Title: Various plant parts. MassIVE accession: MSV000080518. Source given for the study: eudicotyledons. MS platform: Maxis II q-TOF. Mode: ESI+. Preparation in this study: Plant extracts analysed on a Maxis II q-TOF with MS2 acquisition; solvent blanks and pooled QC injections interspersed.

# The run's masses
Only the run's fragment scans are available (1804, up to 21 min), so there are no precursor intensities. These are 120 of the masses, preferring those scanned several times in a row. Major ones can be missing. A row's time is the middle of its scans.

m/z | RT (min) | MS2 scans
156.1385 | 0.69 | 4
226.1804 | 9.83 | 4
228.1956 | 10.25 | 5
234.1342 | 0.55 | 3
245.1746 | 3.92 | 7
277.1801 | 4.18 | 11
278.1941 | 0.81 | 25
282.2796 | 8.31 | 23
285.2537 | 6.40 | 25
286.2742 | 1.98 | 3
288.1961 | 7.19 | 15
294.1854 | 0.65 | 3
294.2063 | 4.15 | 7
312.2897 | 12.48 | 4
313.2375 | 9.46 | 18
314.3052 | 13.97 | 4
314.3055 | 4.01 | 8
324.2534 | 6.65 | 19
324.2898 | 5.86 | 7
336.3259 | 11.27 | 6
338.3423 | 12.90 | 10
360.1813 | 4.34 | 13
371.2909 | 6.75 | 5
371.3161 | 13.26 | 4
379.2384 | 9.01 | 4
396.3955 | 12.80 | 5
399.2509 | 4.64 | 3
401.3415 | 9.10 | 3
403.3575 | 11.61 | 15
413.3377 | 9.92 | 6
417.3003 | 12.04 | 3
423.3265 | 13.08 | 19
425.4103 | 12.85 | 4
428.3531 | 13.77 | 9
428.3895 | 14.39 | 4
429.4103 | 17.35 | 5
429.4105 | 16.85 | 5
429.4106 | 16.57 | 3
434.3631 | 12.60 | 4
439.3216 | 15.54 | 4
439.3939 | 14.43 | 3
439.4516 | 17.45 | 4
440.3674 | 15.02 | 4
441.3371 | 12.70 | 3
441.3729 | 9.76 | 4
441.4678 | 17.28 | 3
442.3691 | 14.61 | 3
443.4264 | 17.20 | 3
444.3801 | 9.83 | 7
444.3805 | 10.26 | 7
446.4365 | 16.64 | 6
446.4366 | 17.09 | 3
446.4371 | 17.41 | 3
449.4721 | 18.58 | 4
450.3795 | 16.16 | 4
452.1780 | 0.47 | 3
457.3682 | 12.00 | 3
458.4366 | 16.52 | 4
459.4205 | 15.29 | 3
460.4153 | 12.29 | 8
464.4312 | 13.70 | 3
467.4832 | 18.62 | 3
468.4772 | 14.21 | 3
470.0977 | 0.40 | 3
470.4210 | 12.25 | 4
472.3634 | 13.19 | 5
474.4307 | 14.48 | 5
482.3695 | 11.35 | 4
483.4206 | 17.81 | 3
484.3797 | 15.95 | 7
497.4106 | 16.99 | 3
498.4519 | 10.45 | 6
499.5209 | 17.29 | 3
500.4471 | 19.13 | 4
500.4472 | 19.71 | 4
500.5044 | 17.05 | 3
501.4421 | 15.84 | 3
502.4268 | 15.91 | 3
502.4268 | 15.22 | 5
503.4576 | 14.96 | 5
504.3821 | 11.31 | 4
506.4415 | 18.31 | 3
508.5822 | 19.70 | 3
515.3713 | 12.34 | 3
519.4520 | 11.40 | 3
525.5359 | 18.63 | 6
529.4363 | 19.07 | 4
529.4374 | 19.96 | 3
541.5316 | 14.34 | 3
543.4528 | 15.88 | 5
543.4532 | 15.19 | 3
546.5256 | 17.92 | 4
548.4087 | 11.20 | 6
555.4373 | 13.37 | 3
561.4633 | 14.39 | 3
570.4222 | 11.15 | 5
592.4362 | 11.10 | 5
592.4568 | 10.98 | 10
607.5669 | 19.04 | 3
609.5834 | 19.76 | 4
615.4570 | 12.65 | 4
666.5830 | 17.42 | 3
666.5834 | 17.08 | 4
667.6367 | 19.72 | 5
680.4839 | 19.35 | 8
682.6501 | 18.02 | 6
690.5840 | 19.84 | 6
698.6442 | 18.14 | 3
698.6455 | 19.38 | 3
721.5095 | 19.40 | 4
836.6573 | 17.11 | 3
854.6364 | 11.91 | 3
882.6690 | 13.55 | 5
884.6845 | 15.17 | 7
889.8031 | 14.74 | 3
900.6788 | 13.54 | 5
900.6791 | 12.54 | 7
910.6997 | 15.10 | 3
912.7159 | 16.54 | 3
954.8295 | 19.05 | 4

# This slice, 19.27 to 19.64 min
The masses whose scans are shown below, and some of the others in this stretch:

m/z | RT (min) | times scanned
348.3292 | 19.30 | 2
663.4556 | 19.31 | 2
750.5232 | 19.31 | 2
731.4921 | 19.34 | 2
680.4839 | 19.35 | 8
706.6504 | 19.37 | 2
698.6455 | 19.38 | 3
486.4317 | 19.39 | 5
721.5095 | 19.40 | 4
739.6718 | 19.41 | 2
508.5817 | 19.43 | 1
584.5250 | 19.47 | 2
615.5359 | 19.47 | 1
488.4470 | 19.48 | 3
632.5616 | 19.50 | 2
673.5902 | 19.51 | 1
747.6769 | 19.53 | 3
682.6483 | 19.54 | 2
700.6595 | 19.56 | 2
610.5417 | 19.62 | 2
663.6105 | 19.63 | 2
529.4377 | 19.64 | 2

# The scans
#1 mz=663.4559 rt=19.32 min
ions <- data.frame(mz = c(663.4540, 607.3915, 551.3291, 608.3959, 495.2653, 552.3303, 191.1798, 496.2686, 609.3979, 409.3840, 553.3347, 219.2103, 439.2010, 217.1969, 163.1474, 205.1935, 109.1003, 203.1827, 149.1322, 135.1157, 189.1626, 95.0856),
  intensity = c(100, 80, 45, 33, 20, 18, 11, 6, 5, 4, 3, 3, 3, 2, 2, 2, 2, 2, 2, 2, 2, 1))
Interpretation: C42H63O4P, [M+H]+: Tris(2,4-di-tert-butylphenyl)phosphate or an isomer (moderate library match). CC(C)(C)c1ccc(OP(=O)(Oc2ccc(C(C)(C)C)cc2C(C)(C)C)Oc2ccc(C(C)(C)C)cc2C(C)(C)C)c(C(C)(C)C)c1. Belongs to Organic acids and derivatives > Organic phosphoric acids and derivatives.
Annotated peaks: 663.4540 = precursor; 607.3915 = C38H56O4P+; 551.3291 = C34H48O4P+; 495.2653 = C30H40O4P+; 439.2010 = C26H32O4P+

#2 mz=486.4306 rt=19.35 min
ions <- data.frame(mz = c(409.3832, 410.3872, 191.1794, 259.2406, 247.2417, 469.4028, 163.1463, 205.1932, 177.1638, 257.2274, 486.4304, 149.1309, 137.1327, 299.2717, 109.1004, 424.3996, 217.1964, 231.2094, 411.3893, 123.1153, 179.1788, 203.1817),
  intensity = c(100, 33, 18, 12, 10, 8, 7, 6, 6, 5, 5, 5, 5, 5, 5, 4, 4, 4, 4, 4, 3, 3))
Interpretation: Likely formula C32H52O2 ([M+NH4]+, ion C32H56NO2+). Likely class: Prenol lipids.
Annotated peaks: 486.4304 = precursor; 469.4028 = C32H53O2+; 409.3832 = C30H49+; 299.2717 = C22H35+; 259.2406 = C19H31+; 257.2274 = C19H29+; 247.2417 = C18H31+; 231.2094 = C17H27+; 177.1638 = C13H21+; 109.1004 = C8H13+
Structure candidates for C32H52O2 [M+NH4]+, most likely first: lupeol acetate, C=C(C)C1CCC2(C)CCC3(C)C(CCC4C5(C)CCC(OC(C)=O)C(C)(C)C5CCC43C)C12, p=0.19; taraxasterol acetate, C=C1CCC2(C)CCC3(C)C(CCC4C5(C)CCC(OC(C)=O)C(C)(C)C5CCC43C)C2C1C, p=0.12; Germanicol acetate, CC(=O)OC1CCC2(C)C(CCC3(C)C2CCC2C4=CC(C)(C)CCC4(C)CCC23C)C1(C)C, p=0.09; not listed, p=0.60

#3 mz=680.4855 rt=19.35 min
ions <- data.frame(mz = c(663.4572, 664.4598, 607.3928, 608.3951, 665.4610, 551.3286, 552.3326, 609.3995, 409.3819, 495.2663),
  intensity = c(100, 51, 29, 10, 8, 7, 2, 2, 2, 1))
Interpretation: Elutes with scan 1, and together they fit one molecule, C42H63O4P, as [M+H]+ there and [M+NH4]+ here. From this scan alone: Neutral losses: NH3 to 663.4572. Formula candidates: C49H62NO+, score 0.15. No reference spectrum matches.

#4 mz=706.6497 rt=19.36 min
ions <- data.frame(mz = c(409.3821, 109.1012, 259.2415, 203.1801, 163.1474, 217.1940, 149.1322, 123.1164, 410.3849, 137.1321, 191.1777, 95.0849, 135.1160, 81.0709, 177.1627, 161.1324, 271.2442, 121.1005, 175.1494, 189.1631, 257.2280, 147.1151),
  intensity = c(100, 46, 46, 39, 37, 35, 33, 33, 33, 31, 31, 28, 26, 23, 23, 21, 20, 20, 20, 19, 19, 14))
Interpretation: Likely formula C48H80O2 ([M+NH4]+, ion C48H84NO2+).
Annotated peaks: 409.3821 = C30H49+; 259.2415 = C19H31+; 217.1940 = C16H25+; 203.1801 = C15H23+; 189.1631 = C14H21+; 177.1627 = C13H21+; 161.1324 = C12H17+; 109.1012 = C8H13+; 95.0849 = C7H11+

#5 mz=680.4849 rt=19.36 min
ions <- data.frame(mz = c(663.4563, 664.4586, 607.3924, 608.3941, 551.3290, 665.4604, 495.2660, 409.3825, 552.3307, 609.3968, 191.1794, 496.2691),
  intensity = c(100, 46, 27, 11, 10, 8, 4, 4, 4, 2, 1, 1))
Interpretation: Comes out with scan 1, and the two masses fit one molecule, C42H63O4P, as [M+H]+ there and [M+NH4]+ here. Tentatively Tris(2,4-di-tert-butylphenyl)phosphate, CC(C)(C)c1ccc(OP(=O)(Oc2ccc(C(C)(C)C)cc2C(C)(C)C)Oc2ccc(C(C)(C)C)cc2C(C)(C)C)c(C(C)(C)C)c1 (C42H63O4P, [M+NH4]+). This scan alone may not settle the call.
Annotated peaks: 663.4563 = C42H64O4P+; 607.3924 = C38H56O4P+; 551.3290 = C34H48O4P+; 495.2660 = C30H40O4P+
Structure candidates for C42H63O4P [M+NH4]+, most likely first: Tris(2,4-di-tert-butylphenyl)phosphate, CC(C)(C)c1ccc(OP(=O)(Oc2ccc(C(C)(C)C)cc2C(C)(C)C)Oc2ccc(C(C)(C)C)cc2C(C)(C)C)c(C(C)(C)C)c1, p=0.62; not listed, p=0.38

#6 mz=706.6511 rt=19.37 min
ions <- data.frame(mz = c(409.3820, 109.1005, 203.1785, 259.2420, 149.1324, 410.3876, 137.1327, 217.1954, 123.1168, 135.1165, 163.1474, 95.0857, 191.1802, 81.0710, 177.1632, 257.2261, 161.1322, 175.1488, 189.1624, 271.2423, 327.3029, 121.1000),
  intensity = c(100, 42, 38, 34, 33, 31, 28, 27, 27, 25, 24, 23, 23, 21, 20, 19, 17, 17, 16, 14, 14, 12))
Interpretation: Likely formula C48H80O2 ([M+NH4]+, ion C48H84NO2+). Likely class: Steroids and steroid derivatives.
Annotated peaks: 409.3820 = C30H49+; 327.3029 = C24H39+; 271.2423 = C20H31+; 259.2420 = C19H31+; 257.2261 = C19H29+; 217.1954 = C16H25+; 203.1785 = C15H23+; 189.1624 = C14H21+; 177.1632 = C13H21+; 175.1488 = C13H19+; 161.1322 = C12H17+; 109.1005 = C8H13+; 95.0857 = C7H11+

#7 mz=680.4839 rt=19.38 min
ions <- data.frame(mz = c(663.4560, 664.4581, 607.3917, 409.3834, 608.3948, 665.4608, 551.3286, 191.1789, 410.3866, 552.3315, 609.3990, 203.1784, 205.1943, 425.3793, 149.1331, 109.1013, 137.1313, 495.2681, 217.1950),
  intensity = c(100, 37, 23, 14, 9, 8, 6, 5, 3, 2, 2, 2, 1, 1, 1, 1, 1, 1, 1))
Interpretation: Elutes with scan 1, and together they fit one molecule, C42H63O4P, as [M+H]+ there and [M+NH4]+ here. Tentatively Tris(2,4-di-tert-butylphenyl)phosphate, CC(C)(C)c1ccc(OP(=O)(Oc2ccc(C(C)(C)C)cc2C(C)(C)C)Oc2ccc(C(C)(C)C)cc2C(C)(C)C)c(C(C)(C)C)c1 (C42H63O4P, [M+NH4]+). This scan alone may not settle the call.
Annotated peaks: 663.4560 = C42H64O4P+; 607.3917 = C38H56O4P+; 551.3286 = C34H48O4P+; 409.3834 = C30H49+
Structure candidates for C42H63O4P [M+NH4]+, most likely first: Tris(2,4-di-tert-butylphenyl)phosphate, CC(C)(C)c1ccc(OP(=O)(Oc2ccc(C(C)(C)C)cc2C(C)(C)C)Oc2ccc(C(C)(C)C)cc2C(C)(C)C)c(C(C)(C)C)c1, p=0.65; not listed, p=0.35

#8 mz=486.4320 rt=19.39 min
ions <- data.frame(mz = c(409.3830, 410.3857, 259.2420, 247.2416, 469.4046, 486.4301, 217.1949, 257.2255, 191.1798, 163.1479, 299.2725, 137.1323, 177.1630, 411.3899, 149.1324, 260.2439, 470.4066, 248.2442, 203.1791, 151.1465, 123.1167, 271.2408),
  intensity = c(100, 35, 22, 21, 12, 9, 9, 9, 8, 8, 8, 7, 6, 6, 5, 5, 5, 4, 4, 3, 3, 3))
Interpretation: Likely formula C32H52O2 ([M+NH4]+, ion C32H56NO2+). Likely class: Prenol lipids.
Annotated peaks: 486.4301 = precursor; 469.4046 = C32H53O2+; 409.3830 = C30H49+; 299.2725 = C22H35+; 259.2420 = C19H31+; 257.2255 = C19H29+; 247.2416 = C18H31+; 217.1949 = C16H25+; 203.1791 = C15H23+; 177.1630 = C13H21+
Structure candidates for C32H52O2 [M+NH4]+, most likely first: lupeol acetate, C=C(C)C1CCC2(C)CCC3(C)C(CCC4C5(C)CCC(OC(C)=O)C(C)(C)C5CCC43C)C12, p=0.18; taraxasterol acetate, C=C1CCC2(C)CCC3(C)C(CCC4C5(C)CCC(OC(C)=O)C(C)(C)C5CCC43C)C2C1C, p=0.12; Germanicol acetate, CC(=O)OC1CCC2(C)C(CCC3(C)C2CCC2C4=CC(C)(C)CCC4(C)CCC23C)C1(C)C, p=0.09; not listed, p=0.61

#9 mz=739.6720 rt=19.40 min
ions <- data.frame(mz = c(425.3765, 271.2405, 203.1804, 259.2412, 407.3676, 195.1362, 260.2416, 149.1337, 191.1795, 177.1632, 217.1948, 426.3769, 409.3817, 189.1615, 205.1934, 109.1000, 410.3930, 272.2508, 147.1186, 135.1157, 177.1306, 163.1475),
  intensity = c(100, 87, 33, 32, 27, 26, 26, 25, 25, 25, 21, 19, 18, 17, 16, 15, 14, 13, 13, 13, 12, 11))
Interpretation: The ion is C48H87N2O3+. This ion alone may not settle the call.
Annotated peaks: 425.3765 = C30H49O+; 409.3817 = C30H49+; 407.3676 = C30H47+; 272.2508 = C20H32+•; 271.2405 = C20H31+; 259.2412 = C19H31+; 217.1948 = C16H25+; 177.1632 = C13H21+

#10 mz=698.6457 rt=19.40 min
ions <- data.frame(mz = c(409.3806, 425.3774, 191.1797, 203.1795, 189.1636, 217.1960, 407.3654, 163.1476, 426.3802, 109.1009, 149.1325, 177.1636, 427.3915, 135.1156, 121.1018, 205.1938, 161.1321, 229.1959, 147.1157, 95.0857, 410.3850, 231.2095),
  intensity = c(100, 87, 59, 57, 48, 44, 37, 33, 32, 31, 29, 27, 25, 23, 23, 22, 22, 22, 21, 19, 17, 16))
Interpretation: Likely formula C46H80O3 ([M+NH4]+, ion C46H84NO3+). Likely class: Prenol lipids.
Annotated peaks: 427.3915 = C30H51O+; 425.3774 = C30H49O+; 409.3806 = C30H49+; 231.2095 = C17H27+; 229.1959 = C17H25+; 217.1960 = C16H25+; 205.1938 = C15H25+; 203.1795 = C15H23+; 189.1636 = C14H21+; 177.1636 = C13H21+; 161.1321 = C12H17+; 147.1157 = C11H15+; 109.1009 = C8H13+; 95.0857 = C7H11+
Structure candidates for C46H80O3 [M+NH4]+, most likely first: C=C(C)C1CCC2(C)CCC3(C)C(CCC4C5(C)C(OC(=O)CCCCCCCCCCCCCCC)CC(O)C(C)(C)C5CCC43C)C12, p=0.08; C=C(C)C1CCC2(C)C(OC(=O)CCCCCCCCCCCCCCC)CC3(C)C(CCC4C5(C)CCC(O)C(C)(C)C5CCC43C)C12, p=0.04; not listed, p=0.88

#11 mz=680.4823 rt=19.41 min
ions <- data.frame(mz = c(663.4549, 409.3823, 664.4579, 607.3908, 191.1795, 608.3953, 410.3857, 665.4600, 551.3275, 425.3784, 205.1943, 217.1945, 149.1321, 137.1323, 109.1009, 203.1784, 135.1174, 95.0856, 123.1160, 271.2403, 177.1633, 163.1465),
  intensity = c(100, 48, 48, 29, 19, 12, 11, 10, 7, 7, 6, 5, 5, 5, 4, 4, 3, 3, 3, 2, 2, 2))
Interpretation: Elutes with scan 1, and the two masses fit one molecule, C42H63O4P, as [M+H]+ there and [M+NH4]+ here. Tentatively Tris(2,4-di-tert-butylphenyl)phosphate, CC(C)(C)c1ccc(OP(=O)(Oc2ccc(C(C)(C)C)cc2C(C)(C)C)Oc2ccc(C(C)(C)C)cc2C(C)(C)C)c(C(C)(C)C)c1 (C42H63O4P, [M+NH4]+). This scan alone may not settle the call.
Annotated peaks: 663.4549 = C42H64O4P+; 607.3908 = C38H56O4P+; 551.3275 = C34H48O4P+; 425.3784 = C30H49O+; 409.3823 = C30H49+; 217.1945 = C16H25+; 205.1943 = C15H25+; 109.1009 = C8H13+
Structure candidates for C42H63O4P [M+NH4]+, most likely first: Tris(2,4-di-tert-butylphenyl)phosphate, CC(C)(C)c1ccc(OP(=O)(Oc2ccc(C(C)(C)C)cc2C(C)(C)C)Oc2ccc(C(C)(C)C)cc2C(C)(C)C)c(C(C)(C)C)c1, p=0.64; not listed, p=0.36

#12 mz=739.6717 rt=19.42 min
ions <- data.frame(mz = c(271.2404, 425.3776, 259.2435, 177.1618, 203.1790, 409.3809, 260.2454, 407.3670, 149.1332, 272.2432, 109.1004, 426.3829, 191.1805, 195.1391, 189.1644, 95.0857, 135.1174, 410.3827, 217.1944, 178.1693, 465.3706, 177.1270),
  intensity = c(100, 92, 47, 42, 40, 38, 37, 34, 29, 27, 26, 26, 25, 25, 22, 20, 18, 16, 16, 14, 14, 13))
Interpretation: Best ion formula, uncertain: C48H87N2O3+. This ion alone may not settle the call.
Annotated peaks: 425.3776 = C30H49O+; 409.3809 = C30H49+; 407.3670 = C30H47+; 271.2404 = C20H31+; 217.1944 = C16H25+; 203.1790 = C15H23+; 189.1644 = C14H21+; 177.1270 = C12H17O+; 109.1004 = C8H13+; 95.0857 = C7H11+

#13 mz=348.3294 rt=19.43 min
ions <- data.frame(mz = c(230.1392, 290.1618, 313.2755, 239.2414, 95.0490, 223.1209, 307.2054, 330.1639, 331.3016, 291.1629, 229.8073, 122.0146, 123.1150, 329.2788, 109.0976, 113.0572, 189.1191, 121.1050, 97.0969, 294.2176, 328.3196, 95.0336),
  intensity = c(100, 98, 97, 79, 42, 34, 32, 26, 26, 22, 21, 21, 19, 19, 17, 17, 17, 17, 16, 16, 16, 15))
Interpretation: Neutral losses: NH3 to 331.3016. Formula: undetermined. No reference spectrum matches.

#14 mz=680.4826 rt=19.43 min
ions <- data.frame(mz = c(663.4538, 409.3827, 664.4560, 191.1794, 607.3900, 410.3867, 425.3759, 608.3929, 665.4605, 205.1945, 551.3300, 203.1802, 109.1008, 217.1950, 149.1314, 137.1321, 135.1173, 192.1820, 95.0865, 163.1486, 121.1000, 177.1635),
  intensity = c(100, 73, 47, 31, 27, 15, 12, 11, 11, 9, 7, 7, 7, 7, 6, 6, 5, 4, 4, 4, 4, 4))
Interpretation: Comes out with scan 1, and the two masses fit one molecule, C42H63O4P, as [M+H]+ there and [M+NH4]+ here. Tentatively Tris(2,4-di-tert-butylphenyl)phosphate, CC(C)(C)c1ccc(OP(=O)(Oc2ccc(C(C)(C)C)cc2C(C)(C)C)Oc2ccc(C(C)(C)C)cc2C(C)(C)C)c(C(C)(C)C)c1 (C42H63O4P, [M+NH4]+). This scan alone may not settle the call.
Annotated peaks: 663.4538 = C42H64O4P+; 607.3900 = C38H56O4P+; 551.3300 = C34H48O4P+; 425.3759 = C30H49O+; 409.3827 = C30H49+; 217.1950 = C16H25+; 205.1945 = C15H25+; 203.1802 = C15H23+; 109.1008 = C8H13+
Structure candidates for C42H63O4P [M+NH4]+, most likely first: Tris(2,4-di-tert-butylphenyl)phosphate, CC(C)(C)c1ccc(OP(=O)(Oc2ccc(C(C)(C)C)cc2C(C)(C)C)Oc2ccc(C(C)(C)C)cc2C(C)(C)C)c(C(C)(C)C)c1, p=0.69; not listed, p=0.31

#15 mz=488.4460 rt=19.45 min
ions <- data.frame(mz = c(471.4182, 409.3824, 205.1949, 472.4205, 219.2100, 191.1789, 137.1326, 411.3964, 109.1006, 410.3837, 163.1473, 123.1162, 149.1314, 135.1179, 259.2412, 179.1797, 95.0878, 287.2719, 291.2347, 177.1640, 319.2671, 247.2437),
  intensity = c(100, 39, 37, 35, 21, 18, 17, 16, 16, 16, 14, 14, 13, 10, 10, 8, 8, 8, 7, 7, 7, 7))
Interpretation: The ion is C32H58NO2+.
Annotated peaks: 471.4182 = C32H55O2+; 411.3964 = C30H51+; 409.3824 = C30H49+; 287.2719 = C21H35+; 259.2412 = C19H31+; 219.2100 = C16H27+; 205.1949 = C15H25+; 179.1797 = C13H23+; 177.1640 = C13H21+; 109.1006 = C8H13+

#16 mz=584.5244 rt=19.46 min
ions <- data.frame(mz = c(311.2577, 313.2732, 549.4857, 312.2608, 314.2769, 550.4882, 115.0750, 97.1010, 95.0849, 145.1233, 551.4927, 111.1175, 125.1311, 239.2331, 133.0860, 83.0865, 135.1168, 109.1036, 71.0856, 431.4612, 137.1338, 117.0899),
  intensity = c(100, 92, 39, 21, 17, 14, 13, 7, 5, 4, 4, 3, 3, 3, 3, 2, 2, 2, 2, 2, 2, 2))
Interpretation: [M+NH4]+ of DG 16:0_16:1, C35H66O5 (rule-based lipid annotation).
Annotated peaks: 549.4857 = C35H65O4+; 313.2732 = C19H37O3+; 311.2577 = C19H35O3+; 115.0750 = C6H11O2+; 97.1010 = C7H13+; 95.0849 = C7H11+

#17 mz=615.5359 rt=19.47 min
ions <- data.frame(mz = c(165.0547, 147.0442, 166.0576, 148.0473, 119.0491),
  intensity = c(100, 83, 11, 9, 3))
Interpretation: Best ion formula, uncertain: C40H71O4+. This ion alone may not settle the call.
Annotated peaks: 165.0547 = C9H9O3+; 147.0442 = C9H7O2+

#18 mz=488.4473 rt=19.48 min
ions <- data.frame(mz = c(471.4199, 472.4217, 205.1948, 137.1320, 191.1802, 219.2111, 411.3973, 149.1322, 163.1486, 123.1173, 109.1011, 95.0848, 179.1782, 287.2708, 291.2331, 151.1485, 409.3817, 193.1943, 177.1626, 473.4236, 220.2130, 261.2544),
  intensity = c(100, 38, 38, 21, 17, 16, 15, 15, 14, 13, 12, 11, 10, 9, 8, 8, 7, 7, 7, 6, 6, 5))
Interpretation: Likely formula C32H54O2 ([M+NH4]+, ion C32H58NO2+).
Annotated peaks: 471.4199 = C32H55O2+; 411.3973 = C30H51+; 409.3817 = C30H49+; 291.2331 = C19H31O2+; 219.2111 = C16H27+; 205.1948 = C15H25+; 193.1943 = C14H25+; 179.1782 = C13H23+; 177.1626 = C13H21+; 151.1485 = C11H19+; 109.1011 = C8H13+; 95.0848 = C7H11+

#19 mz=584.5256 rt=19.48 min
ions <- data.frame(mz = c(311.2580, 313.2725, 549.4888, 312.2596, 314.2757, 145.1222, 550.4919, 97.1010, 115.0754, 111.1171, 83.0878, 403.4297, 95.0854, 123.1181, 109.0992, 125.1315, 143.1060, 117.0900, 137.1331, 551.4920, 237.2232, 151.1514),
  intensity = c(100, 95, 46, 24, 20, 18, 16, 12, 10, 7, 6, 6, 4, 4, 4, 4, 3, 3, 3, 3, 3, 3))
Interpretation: [M+NH4]+ of DG 16:0_16:1, C35H66O5 (rule-based lipid annotation).
Annotated peaks: 549.4888 = C35H65O4+; 403.4297 = C29H55+; 313.2725 = C19H37O3+; 311.2580 = C19H35O3+; 145.1222 = C8H17O2+; 115.0754 = C6H11O2+; 111.1171 = C8H15+; 97.1010 = C7H13+; 95.0854 = C7H11+

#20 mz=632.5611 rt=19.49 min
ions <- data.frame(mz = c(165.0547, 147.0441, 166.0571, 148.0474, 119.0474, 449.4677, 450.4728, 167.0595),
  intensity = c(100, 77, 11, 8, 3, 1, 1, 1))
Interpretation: Likely formula C40H70O4 ([M+NH4]+, ion C40H74NO4+). Likely class: Cinnamic acids and derivatives.
Annotated peaks: 165.0547 = C9H9O3+; 147.0441 = C9H7O2+
Structure candidates for C40H70O4 [M+NH4]+, most likely first: O=C(C=Cc1ccc(O)cc1)OCCCCCCCCCCCCCCCCCCCCCCCCCCCCCCCO (in silico), p=0.13; not listed, p=0.87

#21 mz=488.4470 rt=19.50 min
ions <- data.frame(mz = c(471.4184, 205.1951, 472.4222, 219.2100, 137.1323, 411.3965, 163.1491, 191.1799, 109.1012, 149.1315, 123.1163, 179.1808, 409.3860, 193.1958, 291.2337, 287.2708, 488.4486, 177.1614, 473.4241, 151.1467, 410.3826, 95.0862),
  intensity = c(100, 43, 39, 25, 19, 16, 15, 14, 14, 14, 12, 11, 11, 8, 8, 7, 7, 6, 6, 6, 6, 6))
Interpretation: Likely formula C32H54O2 ([M+NH4]+, ion C32H58NO2+).
Annotated peaks: 488.4486 = precursor; 471.4184 = C32H55O2+; 411.3965 = C30H51+; 219.2100 = C16H27+; 205.1951 = C15H25+; 193.1958 = C14H25+; 109.1012 = C8H13+; 95.0862 = C7H11+

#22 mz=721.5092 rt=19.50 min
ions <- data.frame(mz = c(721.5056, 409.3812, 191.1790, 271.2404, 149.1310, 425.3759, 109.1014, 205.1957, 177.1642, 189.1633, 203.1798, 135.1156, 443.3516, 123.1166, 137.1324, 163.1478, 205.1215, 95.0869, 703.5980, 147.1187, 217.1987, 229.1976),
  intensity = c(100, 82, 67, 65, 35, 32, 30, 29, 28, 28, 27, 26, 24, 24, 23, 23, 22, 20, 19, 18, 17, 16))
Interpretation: Small ions: 109.1014 C8H13+. Formula: undetermined. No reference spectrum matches.

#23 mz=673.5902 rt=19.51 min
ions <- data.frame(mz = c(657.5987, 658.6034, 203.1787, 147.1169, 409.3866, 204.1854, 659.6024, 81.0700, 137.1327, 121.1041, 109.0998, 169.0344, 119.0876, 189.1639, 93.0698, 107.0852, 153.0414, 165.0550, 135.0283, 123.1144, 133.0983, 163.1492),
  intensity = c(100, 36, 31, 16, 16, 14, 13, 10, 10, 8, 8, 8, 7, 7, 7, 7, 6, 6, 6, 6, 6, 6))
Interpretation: Best ion formula, uncertain: C42H77N2O4+. This ion alone may not settle the call.

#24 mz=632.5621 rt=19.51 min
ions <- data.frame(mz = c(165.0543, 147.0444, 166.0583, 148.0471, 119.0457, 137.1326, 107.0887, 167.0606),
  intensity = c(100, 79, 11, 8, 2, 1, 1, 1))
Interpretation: Likely formula C40H70O4 ([M+NH4]+, ion C40H74NO4+). Likely class: Cinnamic acids and derivatives.
Annotated peaks: 165.0543 = C9H9O3+; 147.0444 = C9H7O2+
Structure candidates for C40H70O4 [M+NH4]+, most likely first: O=C(C=Cc1ccc(O)cc1)OCCCCCCCCCCCCCCCCCCCCCCCCCCCCCCCO (in silico), p=0.13; not listed, p=0.87

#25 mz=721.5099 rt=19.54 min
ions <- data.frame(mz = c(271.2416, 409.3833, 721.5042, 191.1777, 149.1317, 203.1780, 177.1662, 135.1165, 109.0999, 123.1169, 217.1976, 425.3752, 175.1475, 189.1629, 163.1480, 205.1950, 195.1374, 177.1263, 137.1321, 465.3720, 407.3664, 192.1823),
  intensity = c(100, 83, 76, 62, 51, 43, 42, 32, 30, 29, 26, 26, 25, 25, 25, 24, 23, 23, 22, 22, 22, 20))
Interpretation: Formula: undetermined. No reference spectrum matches.

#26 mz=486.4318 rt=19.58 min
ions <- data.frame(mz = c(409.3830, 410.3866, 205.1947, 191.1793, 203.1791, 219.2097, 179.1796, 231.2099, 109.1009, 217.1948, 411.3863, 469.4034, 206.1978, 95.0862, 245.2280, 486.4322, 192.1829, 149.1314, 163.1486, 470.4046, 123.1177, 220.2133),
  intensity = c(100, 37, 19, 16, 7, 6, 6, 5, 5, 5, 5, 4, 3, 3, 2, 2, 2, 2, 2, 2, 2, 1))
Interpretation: Likely formula C32H52O2 ([M+NH4]+, ion C32H56NO2+). Likely class: Prenol lipids.
Annotated peaks: 486.4322 = precursor; 469.4034 = C32H53O2+; 409.3830 = C30H49+; 231.2099 = C17H27+; 219.2097 = C16H27+; 217.1948 = C16H25+; 205.1947 = C15H25+; 203.1791 = C15H23+; 179.1796 = C13H23+; 109.1009 = C8H13+
Structure candidates for C32H52O2 [M+NH4]+, most likely first: lupeol acetate, C=C(C)C1CCC2(C)CCC3(C)C(CCC4C5(C)CCC(OC(C)=O)C(C)(C)C5CCC43C)C12, p=0.19; taraxasterol acetate, C=C1CCC2(C)CCC3(C)C(CCC4C5(C)CCC(OC(C)=O)C(C)(C)C5CCC43C)C2C1C, p=0.12; Germanicol acetate, CC(=O)OC1CCC2(C)C(CCC3(C)C2CCC2C4=CC(C)(C)CCC4(C)CCC23C)C1(C)C, p=0.09; not listed, p=0.60

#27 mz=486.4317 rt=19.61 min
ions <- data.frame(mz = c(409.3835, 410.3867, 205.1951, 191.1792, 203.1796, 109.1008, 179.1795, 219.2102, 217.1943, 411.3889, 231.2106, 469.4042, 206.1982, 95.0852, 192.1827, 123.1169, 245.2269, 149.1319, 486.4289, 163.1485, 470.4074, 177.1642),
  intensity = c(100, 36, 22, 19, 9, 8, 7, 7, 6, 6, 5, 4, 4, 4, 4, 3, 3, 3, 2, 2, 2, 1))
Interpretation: Likely formula C32H52O2 ([M+NH4]+, ion C32H56NO2+). Likely class: Prenol lipids.
Annotated peaks: 486.4289 = precursor; 469.4042 = C32H53O2+; 409.3835 = C30H49+; 231.2106 = C17H27+; 219.2102 = C16H27+; 217.1943 = C16H25+; 205.1951 = C15H25+; 203.1796 = C15H23+; 179.1795 = C13H23+; 109.1008 = C8H13+; 95.0852 = C7H11+
Structure candidates for C32H52O2 [M+NH4]+, most likely first: lupeol acetate, C=C(C)C1CCC2(C)CCC3(C)C(CCC4C5(C)CCC(OC(C)=O)C(C)(C)C5CCC43C)C12, p=0.19; taraxasterol acetate, C=C1CCC2(C)CCC3(C)C(CCC4C5(C)CCC(OC(C)=O)C(C)(C)C5CCC43C)C2C1C, p=0.12; Germanicol acetate, CC(=O)OC1CCC2(C)C(CCC3(C)C2CCC2C4=CC(C)(C)CCC4(C)CCC23C)C1(C)C, p=0.09; not listed, p=0.60

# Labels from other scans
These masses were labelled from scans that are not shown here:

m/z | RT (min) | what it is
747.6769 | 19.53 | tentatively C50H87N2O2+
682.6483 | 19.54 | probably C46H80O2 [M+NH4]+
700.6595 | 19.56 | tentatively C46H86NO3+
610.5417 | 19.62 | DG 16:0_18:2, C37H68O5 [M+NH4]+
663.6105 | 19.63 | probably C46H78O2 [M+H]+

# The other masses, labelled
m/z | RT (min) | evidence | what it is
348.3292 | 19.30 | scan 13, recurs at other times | no label (perhaps background, or a peak's tail)
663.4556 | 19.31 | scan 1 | tentatively Tris(2,4-di-tert-butylphenyl)phosphate or an isomer, C42H63O4P [M+H]+, usually a lab contaminant
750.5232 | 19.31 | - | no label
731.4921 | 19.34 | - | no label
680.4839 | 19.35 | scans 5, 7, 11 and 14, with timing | probably [M+NH4]+ of the molecule that gives 663.4556 (tentatively Tris(2,4-di-tert-butylphenyl)phosphate or an isomer), usually a lab contaminant
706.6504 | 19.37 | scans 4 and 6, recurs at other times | probably C48H80O2 [M+NH4]+ (perhaps background, or a peak's tail)
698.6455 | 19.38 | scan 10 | probably C46H80O3 [M+NH4]+
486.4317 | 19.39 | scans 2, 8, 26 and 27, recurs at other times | probably C32H52O2 [M+NH4]+ (perhaps background, or a peak's tail)
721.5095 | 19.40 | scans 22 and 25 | no label
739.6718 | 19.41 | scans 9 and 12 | probably C48H87N2O3+
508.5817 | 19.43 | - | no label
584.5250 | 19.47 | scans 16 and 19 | DG 16:0_16:1, C35H66O5 [M+NH4]+
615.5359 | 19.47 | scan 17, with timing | probably [M+H]+ of the molecule that gives 632.5616 (C40H70O4)
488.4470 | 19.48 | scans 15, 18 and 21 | probably C32H54O2 [M+NH4]+
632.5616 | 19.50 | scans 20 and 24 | probably C40H70O4 [M+NH4]+
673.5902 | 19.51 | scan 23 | tentatively C42H77N2O4+
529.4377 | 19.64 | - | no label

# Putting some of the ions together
- At 19.31 min, 2 masses probably come from one molecule, tentatively Tris(2,4-di-tert-butylphenyl)phosphate or an isomer (C42H63O4P), usually a lab contaminant: 663.4556 [M+H]+ and 680.4839 [M+NH4]+.
- At 19.50 min, 2 masses probably come from one molecule, C40H70O4: 632.5616 [M+NH4]+ and 615.5359 [M+H]+.